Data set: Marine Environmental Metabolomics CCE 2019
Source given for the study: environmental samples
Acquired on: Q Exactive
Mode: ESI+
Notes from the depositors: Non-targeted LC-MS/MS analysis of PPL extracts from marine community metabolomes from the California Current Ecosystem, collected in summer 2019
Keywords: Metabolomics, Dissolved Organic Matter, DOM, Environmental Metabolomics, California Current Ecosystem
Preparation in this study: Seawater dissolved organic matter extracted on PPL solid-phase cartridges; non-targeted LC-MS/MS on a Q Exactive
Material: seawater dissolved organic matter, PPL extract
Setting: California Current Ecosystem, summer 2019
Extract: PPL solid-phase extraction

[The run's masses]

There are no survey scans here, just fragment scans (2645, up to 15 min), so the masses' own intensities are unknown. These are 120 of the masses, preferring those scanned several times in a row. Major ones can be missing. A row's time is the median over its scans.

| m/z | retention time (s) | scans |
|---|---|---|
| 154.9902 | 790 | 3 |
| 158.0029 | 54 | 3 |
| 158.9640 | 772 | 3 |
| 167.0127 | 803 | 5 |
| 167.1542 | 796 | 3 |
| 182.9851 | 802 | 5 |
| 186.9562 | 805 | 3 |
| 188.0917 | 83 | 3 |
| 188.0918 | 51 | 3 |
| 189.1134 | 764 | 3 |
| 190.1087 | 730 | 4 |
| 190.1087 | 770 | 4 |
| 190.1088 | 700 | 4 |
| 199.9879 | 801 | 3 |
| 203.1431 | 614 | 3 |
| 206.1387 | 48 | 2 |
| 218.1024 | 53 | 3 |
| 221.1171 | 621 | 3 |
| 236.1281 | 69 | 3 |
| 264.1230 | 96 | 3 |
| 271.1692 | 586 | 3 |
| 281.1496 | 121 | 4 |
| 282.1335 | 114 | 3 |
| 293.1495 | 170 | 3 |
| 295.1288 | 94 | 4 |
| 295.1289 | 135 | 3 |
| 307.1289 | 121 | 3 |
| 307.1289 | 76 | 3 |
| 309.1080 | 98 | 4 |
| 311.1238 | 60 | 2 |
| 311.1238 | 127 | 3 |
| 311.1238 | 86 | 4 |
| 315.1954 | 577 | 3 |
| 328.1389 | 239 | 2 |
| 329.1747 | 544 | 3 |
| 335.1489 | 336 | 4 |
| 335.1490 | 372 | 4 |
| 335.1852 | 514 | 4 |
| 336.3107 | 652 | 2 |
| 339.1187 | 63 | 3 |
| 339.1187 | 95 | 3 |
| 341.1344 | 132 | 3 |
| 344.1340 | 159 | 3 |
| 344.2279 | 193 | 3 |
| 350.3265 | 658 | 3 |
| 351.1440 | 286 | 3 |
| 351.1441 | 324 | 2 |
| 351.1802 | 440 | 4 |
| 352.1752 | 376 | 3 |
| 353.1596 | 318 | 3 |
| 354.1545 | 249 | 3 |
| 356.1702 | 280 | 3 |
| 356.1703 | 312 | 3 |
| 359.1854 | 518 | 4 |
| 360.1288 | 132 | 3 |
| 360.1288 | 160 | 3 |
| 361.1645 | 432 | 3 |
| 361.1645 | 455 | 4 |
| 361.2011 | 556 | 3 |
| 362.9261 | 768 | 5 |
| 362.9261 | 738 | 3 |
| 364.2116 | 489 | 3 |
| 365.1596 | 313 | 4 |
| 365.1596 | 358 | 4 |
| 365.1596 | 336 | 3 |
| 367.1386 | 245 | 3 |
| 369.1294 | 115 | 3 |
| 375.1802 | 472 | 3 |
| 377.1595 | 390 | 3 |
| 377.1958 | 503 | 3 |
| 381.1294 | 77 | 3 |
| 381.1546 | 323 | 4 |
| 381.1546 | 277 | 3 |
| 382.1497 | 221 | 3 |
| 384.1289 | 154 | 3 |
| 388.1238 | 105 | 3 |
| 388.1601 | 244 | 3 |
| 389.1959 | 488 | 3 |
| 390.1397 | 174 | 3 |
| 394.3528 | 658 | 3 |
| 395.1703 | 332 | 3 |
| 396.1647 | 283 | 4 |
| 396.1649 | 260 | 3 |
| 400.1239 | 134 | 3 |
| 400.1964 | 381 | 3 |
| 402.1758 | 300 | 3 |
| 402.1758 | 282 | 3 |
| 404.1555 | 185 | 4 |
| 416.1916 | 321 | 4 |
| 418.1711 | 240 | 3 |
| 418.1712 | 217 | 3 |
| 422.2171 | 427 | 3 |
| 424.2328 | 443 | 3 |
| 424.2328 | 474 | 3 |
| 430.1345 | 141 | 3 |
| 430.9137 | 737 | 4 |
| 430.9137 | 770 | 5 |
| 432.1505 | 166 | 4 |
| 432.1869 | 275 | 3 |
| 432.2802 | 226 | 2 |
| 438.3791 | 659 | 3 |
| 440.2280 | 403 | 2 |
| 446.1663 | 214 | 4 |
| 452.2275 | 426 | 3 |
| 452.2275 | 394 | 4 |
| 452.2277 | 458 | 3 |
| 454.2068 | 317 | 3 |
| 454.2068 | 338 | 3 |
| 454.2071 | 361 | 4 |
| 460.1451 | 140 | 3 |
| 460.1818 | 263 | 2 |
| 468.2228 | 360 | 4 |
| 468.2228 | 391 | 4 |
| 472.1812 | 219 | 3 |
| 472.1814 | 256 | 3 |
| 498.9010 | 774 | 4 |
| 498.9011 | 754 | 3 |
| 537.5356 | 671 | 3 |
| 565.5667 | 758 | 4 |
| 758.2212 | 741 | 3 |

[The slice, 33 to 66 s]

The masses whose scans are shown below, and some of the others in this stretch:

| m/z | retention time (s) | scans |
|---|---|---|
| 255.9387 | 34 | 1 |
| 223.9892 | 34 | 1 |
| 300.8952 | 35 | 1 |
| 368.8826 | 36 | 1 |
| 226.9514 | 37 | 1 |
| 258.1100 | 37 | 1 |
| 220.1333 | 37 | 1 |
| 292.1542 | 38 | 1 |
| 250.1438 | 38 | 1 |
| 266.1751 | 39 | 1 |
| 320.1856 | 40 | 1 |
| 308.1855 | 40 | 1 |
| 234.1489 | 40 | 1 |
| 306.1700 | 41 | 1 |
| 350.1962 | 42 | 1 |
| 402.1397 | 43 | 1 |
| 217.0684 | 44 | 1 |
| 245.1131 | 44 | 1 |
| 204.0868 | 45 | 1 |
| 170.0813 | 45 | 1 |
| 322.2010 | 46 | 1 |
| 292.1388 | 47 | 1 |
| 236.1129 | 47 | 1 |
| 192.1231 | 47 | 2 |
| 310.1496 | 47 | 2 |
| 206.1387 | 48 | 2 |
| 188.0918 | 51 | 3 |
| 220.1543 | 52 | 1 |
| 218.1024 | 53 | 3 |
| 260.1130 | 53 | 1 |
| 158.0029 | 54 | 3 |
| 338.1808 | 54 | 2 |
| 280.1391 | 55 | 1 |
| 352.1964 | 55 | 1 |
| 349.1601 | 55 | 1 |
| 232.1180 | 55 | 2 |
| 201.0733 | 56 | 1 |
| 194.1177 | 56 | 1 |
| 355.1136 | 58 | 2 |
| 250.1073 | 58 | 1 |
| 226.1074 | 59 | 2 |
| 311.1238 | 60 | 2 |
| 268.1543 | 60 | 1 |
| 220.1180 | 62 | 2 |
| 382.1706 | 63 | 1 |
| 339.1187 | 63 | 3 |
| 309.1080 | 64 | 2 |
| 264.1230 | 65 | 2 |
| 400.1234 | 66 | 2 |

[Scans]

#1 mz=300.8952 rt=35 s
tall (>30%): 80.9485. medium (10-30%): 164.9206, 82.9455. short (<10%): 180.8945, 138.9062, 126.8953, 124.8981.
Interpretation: Likely inorganic or metal-containing ion. Estimated probability 0.80.

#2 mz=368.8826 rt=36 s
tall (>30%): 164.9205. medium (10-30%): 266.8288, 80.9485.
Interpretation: Likely inorganic or metal-containing ion. Estimated probability 0.80.

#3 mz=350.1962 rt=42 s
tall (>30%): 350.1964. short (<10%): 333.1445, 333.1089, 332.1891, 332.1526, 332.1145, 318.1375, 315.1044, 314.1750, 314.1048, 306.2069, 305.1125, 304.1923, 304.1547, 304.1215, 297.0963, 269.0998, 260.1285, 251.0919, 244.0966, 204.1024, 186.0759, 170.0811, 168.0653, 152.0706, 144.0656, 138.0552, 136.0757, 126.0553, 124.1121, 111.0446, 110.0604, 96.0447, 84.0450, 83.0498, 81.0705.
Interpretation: Ion formula probably C19H28NO5+. This scan alone may not settle the call. Estimated probability 0.88.
Ranked candidates for C19H27NO5 [M+H]+:
  COc1cc2c(cc1OC)C1CC(O)C(CC(C)C(=O)O)CN1CC2 12%
  something else 88%
Peak formulas, by exact mass:
  81.0705: C6H9+
  83.0498: C5H7O+
  84.0450: C4H6NO+
  96.0447: C5H6NO+
  110.0604: C6H8NO+
  111.0446: C6H7O2+
  124.1121: C8H14N+
  126.0553: C6H8NO2+
  136.0757: C8H10NO+
  138.0552: C7H8NO2+
  144.0656: C6H10NO3+
  152.0706: C8H10NO2+
  168.0653: C8H10NO3+
  170.0811: C8H12NO3+
  186.0759: C8H12NO4+
  204.1024: C12H14NO2+
  251.0919: C13H15O5+ (C6H13N lost)
  260.1285: C15H18NO3+ (C4H10O2 lost)
  304.1547: C17H22NO4+ (C2H6O lost)
  304.1923: C18H26NO3+ (CH2O2 lost)
  306.2069: C18H28NO3+ (CO2 lost)
  314.1750: C19H24NO3+ (2 H2O lost)
  350.1964: C19H28NO5+ (precursor)

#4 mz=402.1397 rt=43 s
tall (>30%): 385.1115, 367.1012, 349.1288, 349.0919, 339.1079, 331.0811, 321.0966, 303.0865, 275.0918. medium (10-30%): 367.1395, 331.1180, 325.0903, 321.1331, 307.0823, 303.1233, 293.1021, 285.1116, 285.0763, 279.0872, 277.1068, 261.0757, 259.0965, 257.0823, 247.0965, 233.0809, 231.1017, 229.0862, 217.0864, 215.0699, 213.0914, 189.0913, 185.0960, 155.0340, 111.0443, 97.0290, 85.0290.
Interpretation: Ion C17H24NO10+, likely [M+NH4]+ of C17H20O10; structure open. Estimated probability 0.98.
Peak formulas, by exact mass:
  85.0290: C4H5O2+
  97.0290: C5H5O2+
  111.0443: C6H7O2+
  155.0340: C7H7O4+
  185.0960: C13H13O+
  189.0913: C12H13O2+
  213.0914: C14H13O2+
  217.0864: C13H13O3+
  229.0862: C14H13O3+
  231.1017: C14H15O3+
  233.0809: C13H13O4+
  247.0965: C14H15O4+
  257.0823: C15H13O4+
  259.0965: C15H15O4+
  261.0757: C14H13O5+
  275.0918: C15H15O5+
  279.0872: C14H15O6+
  285.0763: C16H13O5+
  293.1021: C15H17O6+
  303.0865: C16H15O6+
  307.0823: C15H15O7+
  339.1079: C16H19O8+ (CH5NO2 lost)
  349.0919: C17H17O8+ (2 H2O + NH3 lost)

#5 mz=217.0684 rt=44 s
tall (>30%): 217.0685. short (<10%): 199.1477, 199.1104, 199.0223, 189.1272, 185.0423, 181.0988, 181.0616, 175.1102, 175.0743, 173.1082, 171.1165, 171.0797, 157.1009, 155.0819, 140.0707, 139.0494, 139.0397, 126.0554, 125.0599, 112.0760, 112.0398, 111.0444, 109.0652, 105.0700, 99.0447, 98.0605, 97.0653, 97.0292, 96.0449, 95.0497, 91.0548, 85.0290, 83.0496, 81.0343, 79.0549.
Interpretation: Ion formula probably C7H14NaO6+. This scan alone may not settle the call.

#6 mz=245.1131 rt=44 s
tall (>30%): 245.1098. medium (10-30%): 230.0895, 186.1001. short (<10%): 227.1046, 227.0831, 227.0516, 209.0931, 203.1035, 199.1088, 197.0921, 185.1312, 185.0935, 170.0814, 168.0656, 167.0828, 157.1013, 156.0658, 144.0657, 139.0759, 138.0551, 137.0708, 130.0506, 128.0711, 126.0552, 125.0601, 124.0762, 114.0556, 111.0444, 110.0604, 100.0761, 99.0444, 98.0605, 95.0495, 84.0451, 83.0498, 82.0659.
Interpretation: Mass differences fit 2 H2O to 209.0931, C2H2O to 203.1035, CH2O2 to 199.1088, C2H4O2 to 185.0935. Low-mass fragments fit 156.0658 C7H10NO3+, 144.0657 C6H10NO3+, 138.0551 C7H8NO2+, 130.0506 C5H8NO3+, 128.0711 C6H10NO2+, 126.0552 C6H8NO2+, 125.0601 C7H9O2+, 124.0762 C7H10NO+, 114.0556 C5H8NO2+, 111.0444 C6H7O2+, 110.0604 C6H8NO+, 100.0761 C5H10NO+, 99.0444 C5H7O2+, 98.0605 C5H8NO+, 95.0495 C6H7O+, 84.0451 C4H6NO+, 83.0498 C5H7O+, 82.0659 C5H8N+. Commonly read as 84.0451 (glutamate or glutamine fragment), though other structures fit. Formula: undetermined. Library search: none.

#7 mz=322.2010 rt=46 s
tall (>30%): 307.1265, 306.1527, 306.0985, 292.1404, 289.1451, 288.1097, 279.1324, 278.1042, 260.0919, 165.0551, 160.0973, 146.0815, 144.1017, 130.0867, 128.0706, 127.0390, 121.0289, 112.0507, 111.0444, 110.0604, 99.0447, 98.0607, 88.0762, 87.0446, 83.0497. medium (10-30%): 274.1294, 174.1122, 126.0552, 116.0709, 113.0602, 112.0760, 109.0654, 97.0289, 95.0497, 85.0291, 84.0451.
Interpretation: Ion formula C18H28NO4+; adduct and structure open. This scan alone may not settle the call. Estimated probability 0.96.
Peak formulas, by exact mass:
  83.0497: C5H7O+
  84.0451: C4H6NO+
  85.0291: C4H5O2+
  87.0446: C4H7O2+
  88.0762: C4H10NO+
  95.0497: C6H7O+
  97.0289: C5H5O2+
  98.0607: C5H8NO+
  99.0447: C5H7O2+
  109.0654: C7H9O+
  110.0604: C6H8NO+
  111.0444: C6H7O2+
  112.0760: C6H10NO+
  113.0602: C6H9O2+
  116.0709: C5H10NO2+
  121.0289: C7H5O2+
  126.0552: C6H8NO2+
  127.0390: C6H7O3+
  128.0706: C6H10NO2+
  130.0867: C6H12NO2+
  144.1017: C7H14NO2+
  146.0815: C6H12NO3+
  160.0973: C7H14NO3+
  165.0551: C9H9O3+
  174.1122: C8H16NO3+

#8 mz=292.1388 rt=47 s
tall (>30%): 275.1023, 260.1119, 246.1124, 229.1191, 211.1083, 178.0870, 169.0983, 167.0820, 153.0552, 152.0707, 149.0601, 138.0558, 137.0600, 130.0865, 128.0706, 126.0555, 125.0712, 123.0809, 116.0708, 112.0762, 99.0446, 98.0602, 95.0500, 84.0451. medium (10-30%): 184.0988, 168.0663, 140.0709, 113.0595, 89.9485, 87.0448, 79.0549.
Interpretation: Ion formula C12H22NO7+; adduct and structure open. This scan alone may not settle the call. Estimated probability 0.97.
Peak formulas, by exact mass:
  79.0549: C6H7+
  84.0451: C4H6NO+
  87.0448: C4H7O2+
  95.0500: C6H7O+
  98.0602: C5H8NO+
  99.0446: C5H7O2+
  112.0762: C6H10NO+
  113.0595: C6H9O2+
  116.0708: C5H10NO2+
  123.0809: C8H11O+
  126.0555: C6H8NO2+
  128.0706: C6H10NO2+
  130.0865: C6H12NO2+
  137.0600: C8H9O2+
  138.0558: C7H8NO2+
  140.0709: C7H10NO2+
  149.0601: C9H9O2+
  152.0707: C8H10NO2+
  153.0552: C8H9O3+
  178.0870: C10H12NO2+

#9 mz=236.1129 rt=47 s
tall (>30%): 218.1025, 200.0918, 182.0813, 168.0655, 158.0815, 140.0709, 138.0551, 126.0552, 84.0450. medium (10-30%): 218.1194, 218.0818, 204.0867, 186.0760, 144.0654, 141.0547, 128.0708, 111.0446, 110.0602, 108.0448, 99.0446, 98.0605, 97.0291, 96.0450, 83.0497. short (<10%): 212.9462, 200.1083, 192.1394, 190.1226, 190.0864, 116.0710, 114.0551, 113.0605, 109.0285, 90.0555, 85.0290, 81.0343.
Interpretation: [M+H]+ of C9H17NO6; probably Methyl 2-acetamido-2-deoxy-glucopyranoside, COC1OC(CO)C(O)C(O)C1NC(C)=O or a near isomer. Estimated probability 0.75. Class: Organooxygen compounds.
Peak formulas, by exact mass:
  81.0343: C5H5O+
  83.0497: C5H7O+
  84.0450: C4H6NO+
  85.0290: C4H5O2+
  90.0555: C3H8NO2+
  96.0450: C5H6NO+
  97.0291: C5H5O2+
  98.0605: C5H8NO+
  99.0446: C5H7O2+
  108.0448: C6H6NO+
  109.0285: C6H5O2+
  110.0602: C6H8NO+
  111.0446: C6H7O2+
  113.0605: C6H9O2+
  114.0551: C5H8NO2+
  116.0710: C5H10NO2+
  126.0552: C6H8NO2+
  128.0708: C6H10NO2+
  138.0551: C7H8NO2+
  140.0709: C7H10NO2+
  141.0547: C7H9O3+
  144.0654: C6H10NO3+ (C3H8O3 lost)
  158.0815: C7H12NO3+ (C2H6O3 lost)
  168.0655: C8H10NO3+
  182.0813: C9H12NO3+ (3 H2O lost)
  186.0760: C8H12NO4+
  200.0918: C9H14NO4+ (2 H2O lost)
  204.0867: C8H14NO5+ (CH4O lost)
  218.1025: C9H16NO5+ (H2O lost)

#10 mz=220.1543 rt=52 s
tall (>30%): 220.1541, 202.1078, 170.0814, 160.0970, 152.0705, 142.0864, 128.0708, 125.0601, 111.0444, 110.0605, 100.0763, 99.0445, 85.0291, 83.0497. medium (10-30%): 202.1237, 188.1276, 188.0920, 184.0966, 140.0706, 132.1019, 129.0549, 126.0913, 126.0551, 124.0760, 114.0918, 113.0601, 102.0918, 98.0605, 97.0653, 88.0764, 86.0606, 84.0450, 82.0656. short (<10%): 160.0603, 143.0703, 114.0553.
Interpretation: Ion C10H22NO4+, likely [M+H]+ of C10H21NO4; structure open. Estimated probability 0.77.
Peak formulas, by exact mass:
  82.0656: C5H8N+
  83.0497: C5H7O+
  84.0450: C4H6NO+
  85.0291: C4H5O2+
  86.0606: C4H8NO+
  88.0764: C4H10NO+
  97.0653: C6H9O+
  98.0605: C5H8NO+
  99.0445: C5H7O2+
  100.0763: C5H10NO+
  102.0918: C5H12NO+
  110.0605: C6H8NO+
  111.0444: C6H7O2+
  113.0601: C6H9O2+
  114.0553: C5H8NO2+
  114.0918: C6H12NO+
  124.0760: C7H10NO+
  125.0601: C7H9O2+
  126.0913: C7H12NO+
  132.1019: C6H14NO2+ (C4H8O2 lost)
  140.0706: C7H10NO2+
  142.0864: C7H12NO2+
  143.0703: C7H11O3+
  160.0970: C7H14NO3+ (C3H8O lost)
  220.1541: C10H22NO4+ (precursor)

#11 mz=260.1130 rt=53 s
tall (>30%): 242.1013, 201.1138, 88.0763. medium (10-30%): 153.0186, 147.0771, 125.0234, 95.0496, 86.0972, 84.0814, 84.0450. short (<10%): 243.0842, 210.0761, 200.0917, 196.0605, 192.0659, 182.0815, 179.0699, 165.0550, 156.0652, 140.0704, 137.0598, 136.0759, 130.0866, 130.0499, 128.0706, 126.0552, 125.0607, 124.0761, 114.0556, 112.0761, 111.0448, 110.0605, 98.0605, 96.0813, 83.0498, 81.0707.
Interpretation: Ion formula probably C11H18NO6+. Estimated probability 0.75.
Peak formulas, by exact mass:
  81.0707: C6H9+
  83.0498: C5H7O+
  84.0450: C4H6NO+
  84.0814: C5H10N+
  86.0972: C5H12N+
  88.0763: C4H10NO+
  95.0496: C6H7O+
  96.0813: C6H10N+
  98.0605: C5H8NO+
  110.0605: C6H8NO+
  111.0448: C6H7O2+
  112.0761: C6H10NO+
  114.0556: C5H8NO2+
  124.0761: C7H10NO+
  125.0234: C6H5O3+
  125.0607: C7H9O2+
  126.0552: C6H8NO2+
  128.0706: C6H10NO2+
  130.0499: C5H8NO3+
  130.0866: C6H12NO2+
  136.0759: C8H10NO+
  137.0598: C8H9O2+
  140.0704: C7H10NO2+
  156.0652: C7H10NO3+
  165.0550: C9H9O3+
  182.0815: C9H12NO3+ (C2H6O3 lost)
  192.0659: C10H10NO3+
  196.0605: C9H10NO4+
  200.0917: C9H14NO4+ (C2H4O2 lost)
  201.1138: C10H17O4+ (CHNO2 lost)
  210.0761: C10H12NO4+

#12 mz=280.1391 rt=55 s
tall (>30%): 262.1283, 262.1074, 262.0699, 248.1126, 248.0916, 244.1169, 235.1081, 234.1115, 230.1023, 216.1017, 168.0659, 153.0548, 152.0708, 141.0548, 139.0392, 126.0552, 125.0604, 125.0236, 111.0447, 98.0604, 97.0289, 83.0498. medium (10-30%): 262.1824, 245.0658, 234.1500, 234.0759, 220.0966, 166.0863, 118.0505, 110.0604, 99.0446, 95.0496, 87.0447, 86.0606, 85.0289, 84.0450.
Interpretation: Ion formula probably C11H22NO7+. Estimated probability 0.86.
Ranked candidates for C11H21NO7 [M+H]+:
  COC1OC(C)C(NC(=O)C(O)CCO)C(O)C1O 29%
  COC1C(O)OC(C)C(NC(=O)C(O)CCO)C1O 7%
  CC(=O)NC1C(O)CC(C)(O)OC1C(O)C(O)CO 6%
  something else 58%
Peak formulas, by exact mass:
  83.0498: C5H7O+
  84.0450: C4H6NO+
  85.0289: C4H5O2+
  86.0606: C4H8NO+
  87.0447: C4H7O2+
  95.0496: C6H7O+
  97.0289: C5H5O2+
  98.0604: C5H8NO+
  99.0446: C5H7O2+
  110.0604: C6H8NO+
  111.0447: C6H7O2+
  118.0505: C4H8NO3+
  125.0236: C6H5O3+
  125.0604: C7H9O2+
  126.0552: C6H8NO2+
  139.0392: C7H7O3+
  141.0548: C7H9O3+
  152.0708: C8H10NO2+
  153.0548: C8H9O3+
  166.0863: C9H12NO2+
  168.0659: C8H10NO3+
  230.1023: C10H16NO5+

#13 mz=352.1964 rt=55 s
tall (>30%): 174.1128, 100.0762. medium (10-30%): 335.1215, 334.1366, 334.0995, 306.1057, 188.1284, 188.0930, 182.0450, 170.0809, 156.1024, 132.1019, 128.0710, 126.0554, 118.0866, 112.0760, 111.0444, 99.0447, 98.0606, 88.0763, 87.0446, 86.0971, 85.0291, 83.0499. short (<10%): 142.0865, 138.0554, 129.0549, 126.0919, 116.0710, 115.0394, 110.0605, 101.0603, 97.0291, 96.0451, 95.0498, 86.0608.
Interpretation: Candidate ion formulas, none certain: C15H30NO8+ 0.75. Under C15H30NO8+: peaks explained: 188.1284 C9H18NO3+, 188.0930 C8H14NO4+, 182.0450 C8H8NO4+, 174.1128 C8H16NO3+, 170.0809 C8H12NO3+, 156.1024 C8H14NO2+, 129.0549 C6H9O3+, 115.0394 C5H7O3+, 111.0444 C6H7O2+, 101.0603 C5H9O2+, 99.0447 C5H7O2+, 97.0291 C5H5O2+, 95.0498 C6H7O+, 87.0446 C4H7O2+, 85.0291 C4H5O2+, 83.0499 C5H7O+. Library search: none.

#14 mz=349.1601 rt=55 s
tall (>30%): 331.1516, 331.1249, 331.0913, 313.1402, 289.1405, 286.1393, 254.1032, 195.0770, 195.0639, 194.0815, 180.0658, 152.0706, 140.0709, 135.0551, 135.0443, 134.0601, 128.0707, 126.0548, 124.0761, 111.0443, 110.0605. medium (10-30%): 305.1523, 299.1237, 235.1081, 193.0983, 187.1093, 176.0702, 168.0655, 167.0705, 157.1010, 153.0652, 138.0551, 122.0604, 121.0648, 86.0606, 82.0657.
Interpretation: Ion formula probably C14H25N2O8+. Estimated probability 0.53.
Peak formulas, by exact mass:
  82.0657: C5H8N+
  86.0606: C4H8NO+
  110.0605: C6H8NO+
  111.0443: C6H7O2+
  121.0648: C8H9O+
  122.0604: C7H8NO+
  124.0761: C7H10NO+
  126.0548: C6H8NO2+
  128.0707: C6H10NO2+
  134.0601: C8H8NO+
  135.0443: C8H7O2+
  135.0551: C7H7N2O+
  138.0551: C7H8NO2+
  140.0709: C7H10NO2+
  152.0706: C8H10NO2+
  167.0705: C9H11O3+
  168.0655: C8H10NO3+
  180.0658: C9H10NO3+
  187.1093: C8H15N2O3+
  235.1081: C12H15N2O3+
  254.1032: C12H16NO5+
  289.1405: C12H21N2O6+ (C2H4O2 lost)
  299.1237: C13H19N2O6+
  313.1402: C14H21N2O6+ (2 H2O lost)
  331.1516: C14H23N2O7+ (H2O lost)

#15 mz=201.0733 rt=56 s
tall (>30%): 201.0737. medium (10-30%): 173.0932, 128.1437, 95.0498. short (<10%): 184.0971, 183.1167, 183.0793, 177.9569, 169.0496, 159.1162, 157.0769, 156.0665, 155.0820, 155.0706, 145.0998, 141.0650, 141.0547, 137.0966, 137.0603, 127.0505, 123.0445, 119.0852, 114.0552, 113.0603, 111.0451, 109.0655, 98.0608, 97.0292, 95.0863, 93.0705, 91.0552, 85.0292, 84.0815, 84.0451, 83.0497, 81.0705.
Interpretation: Low-mass fragments fit 155.0820 C7H11N2O2+, 127.0505 C5H7N2O2+, 91.0552 C7H7+. Commonly read as 91.0552 (benzyl or tropylium), though other structures fit. Formula: undetermined. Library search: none.

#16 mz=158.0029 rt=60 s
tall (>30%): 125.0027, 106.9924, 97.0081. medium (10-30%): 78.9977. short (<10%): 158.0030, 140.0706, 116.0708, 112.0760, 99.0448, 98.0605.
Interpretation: Formula: undetermined. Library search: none.

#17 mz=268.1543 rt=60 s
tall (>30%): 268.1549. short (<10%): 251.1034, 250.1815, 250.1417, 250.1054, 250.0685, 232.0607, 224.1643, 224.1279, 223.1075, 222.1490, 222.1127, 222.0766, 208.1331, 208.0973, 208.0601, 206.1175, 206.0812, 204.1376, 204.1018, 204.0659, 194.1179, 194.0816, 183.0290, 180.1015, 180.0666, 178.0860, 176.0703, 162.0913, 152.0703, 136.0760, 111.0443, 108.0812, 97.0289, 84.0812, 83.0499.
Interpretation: Ion C14H22NO4+, likely [M+H]+ of C14H21NO4; structure open. This scan alone may not settle the call. Estimated probability 0.75.
Peak formulas, by exact mass:
  83.0499: C5H7O+
  84.0812: C5H10N+
  97.0289: C5H5O2+
  108.0812: C7H10N+
  111.0443: C6H7O2+
  136.0760: C8H10NO+
  152.0703: C8H10NO2+
  162.0913: C10H12NO+
  178.0860: C10H12NO2+ (C4H10O2 lost)
  180.0666: C9H10NO3+ (C5H12O lost)
  194.0816: C10H12NO3+ (C4H10O lost)
  194.1179: C11H16NO2+ (C3H6O2 lost)
  204.1018: C12H14NO2+
  206.0812: C11H12NO3+
  206.1175: C12H16NO2+ (C2H6O2 lost)
  208.0973: C11H14NO3+ (C3H8O lost)
  208.1331: C12H18NO2+ (C2H4O2 lost)
  222.1127: C12H16NO3+ (C2H6O lost)
  222.1490: C13H20NO2+ (CH2O2 lost)
  224.1279: C12H18NO3+ (C2H4O lost)
  268.1549: C14H22NO4+ (precursor)

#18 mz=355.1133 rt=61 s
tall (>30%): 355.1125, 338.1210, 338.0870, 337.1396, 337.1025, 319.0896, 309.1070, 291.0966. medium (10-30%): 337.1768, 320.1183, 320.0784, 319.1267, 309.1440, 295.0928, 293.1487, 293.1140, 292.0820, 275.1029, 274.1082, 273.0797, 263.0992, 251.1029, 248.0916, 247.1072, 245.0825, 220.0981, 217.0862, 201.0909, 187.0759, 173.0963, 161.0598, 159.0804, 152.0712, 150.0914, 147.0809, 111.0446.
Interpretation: Ion formula probably C15H19N2O8+.

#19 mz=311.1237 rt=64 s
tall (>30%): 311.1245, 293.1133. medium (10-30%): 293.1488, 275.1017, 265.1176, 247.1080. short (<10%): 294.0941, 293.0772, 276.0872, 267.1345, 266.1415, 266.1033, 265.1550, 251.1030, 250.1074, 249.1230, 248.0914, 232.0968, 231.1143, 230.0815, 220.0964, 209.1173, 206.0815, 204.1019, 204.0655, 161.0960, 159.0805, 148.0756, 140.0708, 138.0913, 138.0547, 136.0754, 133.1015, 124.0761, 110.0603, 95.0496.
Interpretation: Ion C14H19N2O6+, likely [M+H]+ of C14H18N2O6; structure open. Estimated probability 0.87.
Peak formulas, by exact mass:
  95.0496: C6H7O+
  110.0603: C6H8NO+
  124.0761: C7H10NO+
  136.0754: C8H10NO+
  138.0547: C7H8NO2+
  138.0913: C8H12NO+
  140.0708: C7H10NO2+
  148.0756: C9H10NO+
  159.0805: C11H11O+
  161.0960: C11H13O+
  204.0655: C11H10NO3+
  204.1019: C12H14NO2+
  206.0815: C11H12NO3+
  209.1173: C12H17O3+
  230.0815: C13H12NO3+
  231.1143: C13H15N2O2+ (CH4O4 lost)
  232.0968: C13H14NO3+ (CH5NO3 lost)
  247.1080: C13H15N2O3+ (CH2O2 + H2O lost)
  250.1074: C13H16NO4+ (CH3NO2 lost)
  251.1030: C12H15N2O4+ (C2H4O2 lost)
  266.1033: C13H16NO5+ (CH3NO lost)
  267.1345: C13H19N2O4+ (CO2 lost)
  276.0872: C14H14NO5+ (H2O + NH3 lost)
  293.1133: C14H17N2O5+ (H2O lost)
  311.1245: C14H19N2O6+ (precursor)

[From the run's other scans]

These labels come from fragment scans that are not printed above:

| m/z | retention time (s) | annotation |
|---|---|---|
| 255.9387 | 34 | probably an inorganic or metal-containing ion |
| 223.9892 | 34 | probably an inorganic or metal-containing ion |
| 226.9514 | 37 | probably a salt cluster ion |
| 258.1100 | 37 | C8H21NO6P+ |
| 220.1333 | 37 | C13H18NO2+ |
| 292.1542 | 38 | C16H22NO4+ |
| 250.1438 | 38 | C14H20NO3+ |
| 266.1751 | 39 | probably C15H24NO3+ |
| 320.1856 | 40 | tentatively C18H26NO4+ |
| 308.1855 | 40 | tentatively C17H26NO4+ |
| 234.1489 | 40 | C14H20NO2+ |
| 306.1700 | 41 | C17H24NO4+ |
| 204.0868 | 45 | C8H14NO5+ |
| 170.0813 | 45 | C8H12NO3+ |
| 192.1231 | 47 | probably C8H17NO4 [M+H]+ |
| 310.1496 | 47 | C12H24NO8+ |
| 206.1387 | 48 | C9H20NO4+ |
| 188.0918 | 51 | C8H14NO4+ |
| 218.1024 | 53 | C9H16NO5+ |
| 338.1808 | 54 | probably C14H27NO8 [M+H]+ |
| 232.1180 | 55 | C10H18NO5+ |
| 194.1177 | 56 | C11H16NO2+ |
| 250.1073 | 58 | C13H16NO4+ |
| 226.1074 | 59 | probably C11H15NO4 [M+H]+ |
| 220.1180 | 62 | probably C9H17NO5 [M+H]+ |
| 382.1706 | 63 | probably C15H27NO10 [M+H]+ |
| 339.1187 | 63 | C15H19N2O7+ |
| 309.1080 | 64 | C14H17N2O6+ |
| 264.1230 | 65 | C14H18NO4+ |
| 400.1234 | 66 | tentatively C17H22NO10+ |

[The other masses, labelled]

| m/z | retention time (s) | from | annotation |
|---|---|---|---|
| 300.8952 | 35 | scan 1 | probably an inorganic or metal-containing ion |
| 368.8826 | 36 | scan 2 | probably an inorganic or metal-containing ion |
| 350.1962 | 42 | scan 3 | tentatively C19H28NO5+ |
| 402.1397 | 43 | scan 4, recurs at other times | probably C17H20O10 [M+NH4]+ (perhaps background, or a peak's tail) |
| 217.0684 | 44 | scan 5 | tentatively C7H14NaO6+ |
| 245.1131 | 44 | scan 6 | unlabelled |
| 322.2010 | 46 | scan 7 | probably C18H28NO4+ |
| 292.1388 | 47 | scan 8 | probably C12H22NO7+ |
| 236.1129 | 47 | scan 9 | likely Methyl 2-acetamido-2-deoxy-glucopyranoside or an isomer, C9H17NO6 [M+H]+ |
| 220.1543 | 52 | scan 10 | probably C10H21NO4 [M+H]+ |
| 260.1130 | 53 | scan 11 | tentatively C11H18NO6+ |
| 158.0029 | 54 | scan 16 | unlabelled |
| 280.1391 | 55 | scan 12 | tentatively C11H22NO7+ |
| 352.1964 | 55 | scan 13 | unlabelled |
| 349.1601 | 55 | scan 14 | tentatively C14H25N2O8+ |
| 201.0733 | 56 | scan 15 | unlabelled |
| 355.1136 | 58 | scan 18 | tentatively C15H19N2O8+ |
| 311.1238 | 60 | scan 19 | probably C14H18N2O6 [M+H]+ |
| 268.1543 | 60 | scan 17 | probably C14H21NO4 [M+H]+ |